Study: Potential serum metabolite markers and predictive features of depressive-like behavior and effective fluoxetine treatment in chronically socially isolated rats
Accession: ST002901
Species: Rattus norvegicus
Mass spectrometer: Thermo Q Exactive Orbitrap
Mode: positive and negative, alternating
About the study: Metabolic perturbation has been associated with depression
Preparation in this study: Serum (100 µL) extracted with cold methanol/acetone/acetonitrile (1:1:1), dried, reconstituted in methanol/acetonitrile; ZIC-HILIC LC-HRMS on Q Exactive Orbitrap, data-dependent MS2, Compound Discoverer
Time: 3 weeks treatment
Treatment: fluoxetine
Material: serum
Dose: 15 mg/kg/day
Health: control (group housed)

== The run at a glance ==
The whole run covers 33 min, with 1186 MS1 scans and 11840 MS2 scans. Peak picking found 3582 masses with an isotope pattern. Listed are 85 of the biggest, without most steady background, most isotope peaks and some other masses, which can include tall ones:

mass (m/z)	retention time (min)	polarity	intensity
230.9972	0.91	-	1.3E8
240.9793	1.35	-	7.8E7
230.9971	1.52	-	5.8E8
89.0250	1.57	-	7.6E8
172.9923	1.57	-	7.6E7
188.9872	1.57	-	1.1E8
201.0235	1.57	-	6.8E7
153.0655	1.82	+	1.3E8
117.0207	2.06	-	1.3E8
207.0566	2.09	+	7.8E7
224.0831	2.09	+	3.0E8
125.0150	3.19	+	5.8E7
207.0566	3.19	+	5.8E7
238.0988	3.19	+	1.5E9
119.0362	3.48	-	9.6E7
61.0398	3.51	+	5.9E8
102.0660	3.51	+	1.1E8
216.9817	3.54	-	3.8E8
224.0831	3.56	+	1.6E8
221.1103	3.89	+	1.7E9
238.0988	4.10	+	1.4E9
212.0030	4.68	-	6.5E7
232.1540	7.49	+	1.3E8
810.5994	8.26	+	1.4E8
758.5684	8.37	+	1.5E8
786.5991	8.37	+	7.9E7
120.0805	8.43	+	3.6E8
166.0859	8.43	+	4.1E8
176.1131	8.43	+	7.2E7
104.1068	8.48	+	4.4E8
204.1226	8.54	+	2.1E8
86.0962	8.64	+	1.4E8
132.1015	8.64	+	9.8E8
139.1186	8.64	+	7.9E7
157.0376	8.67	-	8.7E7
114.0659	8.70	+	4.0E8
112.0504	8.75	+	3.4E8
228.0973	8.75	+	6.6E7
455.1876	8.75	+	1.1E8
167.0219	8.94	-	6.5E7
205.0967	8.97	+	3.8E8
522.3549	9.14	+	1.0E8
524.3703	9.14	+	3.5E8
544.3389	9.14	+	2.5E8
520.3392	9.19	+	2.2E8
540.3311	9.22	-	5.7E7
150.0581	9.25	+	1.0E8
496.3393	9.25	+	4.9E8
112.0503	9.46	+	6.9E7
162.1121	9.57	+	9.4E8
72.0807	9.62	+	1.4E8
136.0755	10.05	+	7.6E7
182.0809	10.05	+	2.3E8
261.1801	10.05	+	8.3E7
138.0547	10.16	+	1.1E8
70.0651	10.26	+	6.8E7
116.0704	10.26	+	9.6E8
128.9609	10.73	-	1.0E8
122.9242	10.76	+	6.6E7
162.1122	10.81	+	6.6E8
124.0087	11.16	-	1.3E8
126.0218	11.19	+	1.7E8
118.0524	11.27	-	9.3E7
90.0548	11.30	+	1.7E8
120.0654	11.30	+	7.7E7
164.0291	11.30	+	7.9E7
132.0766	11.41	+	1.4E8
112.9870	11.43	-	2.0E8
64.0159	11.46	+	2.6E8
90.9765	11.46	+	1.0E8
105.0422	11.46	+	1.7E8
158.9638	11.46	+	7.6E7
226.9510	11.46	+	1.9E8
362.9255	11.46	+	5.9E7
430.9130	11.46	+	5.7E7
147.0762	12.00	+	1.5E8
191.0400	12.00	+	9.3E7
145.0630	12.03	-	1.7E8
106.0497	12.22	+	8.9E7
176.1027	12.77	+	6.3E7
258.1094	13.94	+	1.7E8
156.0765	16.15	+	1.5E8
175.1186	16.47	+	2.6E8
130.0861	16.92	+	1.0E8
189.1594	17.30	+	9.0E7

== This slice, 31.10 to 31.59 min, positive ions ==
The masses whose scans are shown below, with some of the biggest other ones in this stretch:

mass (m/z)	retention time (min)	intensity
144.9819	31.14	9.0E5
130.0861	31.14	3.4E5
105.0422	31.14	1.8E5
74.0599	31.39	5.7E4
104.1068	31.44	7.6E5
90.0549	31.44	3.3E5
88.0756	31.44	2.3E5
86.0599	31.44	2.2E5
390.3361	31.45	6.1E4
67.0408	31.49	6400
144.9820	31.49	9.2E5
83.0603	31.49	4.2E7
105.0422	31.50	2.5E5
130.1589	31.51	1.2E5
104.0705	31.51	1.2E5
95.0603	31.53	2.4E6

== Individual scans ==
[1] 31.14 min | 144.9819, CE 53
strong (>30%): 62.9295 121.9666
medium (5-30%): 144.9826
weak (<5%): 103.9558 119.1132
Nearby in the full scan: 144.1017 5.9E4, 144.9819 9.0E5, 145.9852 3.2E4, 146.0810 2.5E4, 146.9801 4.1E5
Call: Likely inorganic or metal-containing ion. Confidence 0.80.

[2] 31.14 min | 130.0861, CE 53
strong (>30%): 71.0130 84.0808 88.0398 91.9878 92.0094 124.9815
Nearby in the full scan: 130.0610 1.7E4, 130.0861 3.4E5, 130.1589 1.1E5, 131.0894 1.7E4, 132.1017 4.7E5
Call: C6H12NO2+; most likely C6H11NO2 as [M+H]+. No structure assigned. Confidence 0.85. Class: Carboxylic acids and derivatives.
Peak formulas, by exact mass: 88.0398 = C3H6NO2+ (loss of C3H6) | 84.0808 = C5H10N+ (loss of CH2O2) | 71.0130 = C3H3O2+ (loss of C3H9N)

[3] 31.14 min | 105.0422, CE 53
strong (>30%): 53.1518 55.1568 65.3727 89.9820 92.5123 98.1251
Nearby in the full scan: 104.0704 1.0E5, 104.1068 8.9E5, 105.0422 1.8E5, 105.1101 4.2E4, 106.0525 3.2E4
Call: Tentative composition C4H6N2Na+. This ion alone may not settle the call. Some main peaks are unassigned, so the spectrum may be mixed.

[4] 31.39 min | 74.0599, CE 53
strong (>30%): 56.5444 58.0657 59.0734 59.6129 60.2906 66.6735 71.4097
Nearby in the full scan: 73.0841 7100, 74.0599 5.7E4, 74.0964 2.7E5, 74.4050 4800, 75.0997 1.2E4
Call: Ion formula C3H8NO+; adduct and structure open. The spectrum may be mixed.

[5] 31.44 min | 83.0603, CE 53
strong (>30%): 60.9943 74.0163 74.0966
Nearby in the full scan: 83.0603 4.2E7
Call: Tentative composition C4H7N2+. Some main peaks are unassigned, so the spectrum may be mixed.

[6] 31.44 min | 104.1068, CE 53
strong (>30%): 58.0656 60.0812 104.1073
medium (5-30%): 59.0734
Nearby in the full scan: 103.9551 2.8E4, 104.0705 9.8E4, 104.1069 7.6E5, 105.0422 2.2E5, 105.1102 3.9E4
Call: [M]+ of C5H14NO; best candidate, uncertain: Choline, C[N+](C)(C)CCO. Confidence 0.67.
Peak formulas, by exact mass: 104.1073 = C5H14NO+ precursor | 60.0812 = C3H10N+ (loss of C2H4O) | 58.0656 = C3H8N+ (loss of C2H6O)
Structure candidates for C5H14NO [M]+, most likely first: Choline, C[N+](C)(C)CCO, p=67% | something else, p=33%

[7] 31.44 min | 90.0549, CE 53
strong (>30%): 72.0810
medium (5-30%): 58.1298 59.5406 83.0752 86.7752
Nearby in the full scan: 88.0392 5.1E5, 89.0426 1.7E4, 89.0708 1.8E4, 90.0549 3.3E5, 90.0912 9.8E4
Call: Ion formula C3H8NO2+; adduct and structure open. A better scan would help confirm this. Some main peaks are unassigned, so the spectrum may be mixed.

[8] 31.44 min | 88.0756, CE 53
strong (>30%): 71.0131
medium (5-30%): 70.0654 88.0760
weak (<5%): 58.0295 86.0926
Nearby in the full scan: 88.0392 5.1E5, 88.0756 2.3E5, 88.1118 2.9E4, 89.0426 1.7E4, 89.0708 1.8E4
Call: C4H10NO+; most likely C4H9NO as [M+H]+. No structure assigned. Some main peaks are unassigned, so the spectrum may be mixed. The spectrum may be mixed.

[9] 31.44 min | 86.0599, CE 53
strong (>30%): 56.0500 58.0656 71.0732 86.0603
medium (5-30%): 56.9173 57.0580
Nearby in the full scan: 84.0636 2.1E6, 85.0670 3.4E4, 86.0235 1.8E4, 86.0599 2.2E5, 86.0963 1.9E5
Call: C4H8NO+; most likely C4H7NO as [M+H]+. No structure assigned.

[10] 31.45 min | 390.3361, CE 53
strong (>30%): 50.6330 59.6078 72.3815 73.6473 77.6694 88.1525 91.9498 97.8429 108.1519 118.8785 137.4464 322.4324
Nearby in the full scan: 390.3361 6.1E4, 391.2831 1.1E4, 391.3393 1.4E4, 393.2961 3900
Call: Tentative composition C25H44NO2+. A better scan would help confirm this. Some main peaks are unassigned, so the spectrum may be mixed.

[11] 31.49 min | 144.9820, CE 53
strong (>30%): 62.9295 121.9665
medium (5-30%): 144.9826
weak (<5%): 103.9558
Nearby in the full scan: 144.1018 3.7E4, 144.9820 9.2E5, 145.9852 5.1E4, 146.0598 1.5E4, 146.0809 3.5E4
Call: Likely inorganic or metal-containing ion. Confidence 0.80.

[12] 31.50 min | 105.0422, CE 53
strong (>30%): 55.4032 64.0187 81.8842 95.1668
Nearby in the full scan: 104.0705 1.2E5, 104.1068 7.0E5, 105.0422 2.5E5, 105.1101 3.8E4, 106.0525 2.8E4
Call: Ion formula C4H6N2Na+; adduct and structure open. This ion alone may not settle the call.

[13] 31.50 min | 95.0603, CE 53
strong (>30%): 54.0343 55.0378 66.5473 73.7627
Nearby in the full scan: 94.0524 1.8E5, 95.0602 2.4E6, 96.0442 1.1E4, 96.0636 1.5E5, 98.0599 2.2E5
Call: Ion formula C5H7N2+; adduct and structure open. Some main peaks are unassigned, so the spectrum may be mixed.

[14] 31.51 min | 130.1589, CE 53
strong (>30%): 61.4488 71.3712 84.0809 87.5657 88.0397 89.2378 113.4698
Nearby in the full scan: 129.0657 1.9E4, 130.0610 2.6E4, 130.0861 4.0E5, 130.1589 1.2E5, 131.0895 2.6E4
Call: Tentative composition C8H20N+. A better scan would help confirm this. Some main peaks are unassigned, so the spectrum may be mixed. The spectrum may be mixed.

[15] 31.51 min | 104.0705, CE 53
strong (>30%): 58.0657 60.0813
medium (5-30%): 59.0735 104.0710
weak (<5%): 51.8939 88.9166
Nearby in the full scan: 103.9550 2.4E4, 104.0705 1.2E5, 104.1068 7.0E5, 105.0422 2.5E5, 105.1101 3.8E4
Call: C4H10NO2+; most likely C4H9NO2 as [M+H]+. No structure assigned. Confidence 0.74. The spectrum may be mixed.
Peak formulas, by exact mass: 104.0710 = C4H10NO2+ precursor | 60.0813 = C3H10N+ (loss of CO2) | 58.0657 = C3H8N+ (loss of CH2O2)

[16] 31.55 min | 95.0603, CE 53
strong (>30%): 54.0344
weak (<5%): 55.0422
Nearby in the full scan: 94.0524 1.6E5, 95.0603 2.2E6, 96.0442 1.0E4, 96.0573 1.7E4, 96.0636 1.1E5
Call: Ion formula C5H7N2+; adduct and structure open. Confidence 1.00.
Peak formulas, by exact mass: 54.0344 = C3H4N+ (loss of C2H3N)

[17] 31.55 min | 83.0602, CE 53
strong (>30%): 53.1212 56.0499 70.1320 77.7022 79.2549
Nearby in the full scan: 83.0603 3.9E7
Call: Ion formula C4H7N2+; adduct and structure open. A better scan would help confirm this. Some main peaks are unassigned, so the spectrum may be mixed.

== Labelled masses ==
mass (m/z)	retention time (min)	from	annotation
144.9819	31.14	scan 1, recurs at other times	probably an inorganic or metal-containing ion (perhaps background, or a peak's tail)
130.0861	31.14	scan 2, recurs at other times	probably C6H11NO2 [M+H]+ (perhaps background, or a peak's tail)
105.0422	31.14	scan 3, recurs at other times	tentatively C4H6N2Na+ (the spectrum may be mixed) (perhaps background, or a peak's tail)
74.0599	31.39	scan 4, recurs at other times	probably C3H8NO+ (the spectrum may be mixed) (perhaps background, or a peak's tail)
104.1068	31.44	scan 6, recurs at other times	tentatively Choline, C5H14NO [M]+ (perhaps background, or a peak's tail)
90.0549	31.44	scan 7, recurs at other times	probably C3H8NO2+ (the spectrum may be mixed) (perhaps background, or a peak's tail)
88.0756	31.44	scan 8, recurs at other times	probably C4H9NO [M+H]+ (the spectrum may be mixed) (perhaps background, or a peak's tail)
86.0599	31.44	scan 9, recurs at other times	probably C4H7NO [M+H]+ (perhaps background, or a peak's tail)
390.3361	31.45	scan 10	tentatively C25H44NO2+ (the spectrum may be mixed)
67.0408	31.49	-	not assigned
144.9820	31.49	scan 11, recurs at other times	probably an inorganic or metal-containing ion (perhaps background, or a peak's tail)
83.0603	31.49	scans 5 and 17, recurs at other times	tentatively C4H7N2+ (the spectrum may be mixed) (perhaps background, or a peak's tail)
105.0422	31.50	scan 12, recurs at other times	probably C4H6N2Na+ (perhaps background, or a peak's tail)
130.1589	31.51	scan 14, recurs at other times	tentatively C8H20N+ (the spectrum may be mixed) (perhaps background, or a peak's tail)
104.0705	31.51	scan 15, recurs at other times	probably C4H9NO2 [M+H]+ (the spectrum may be mixed) (perhaps background, or a peak's tail)
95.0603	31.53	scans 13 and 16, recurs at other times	probably C5H7N2+ (the spectrum may be mixed) (perhaps background, or a peak's tail)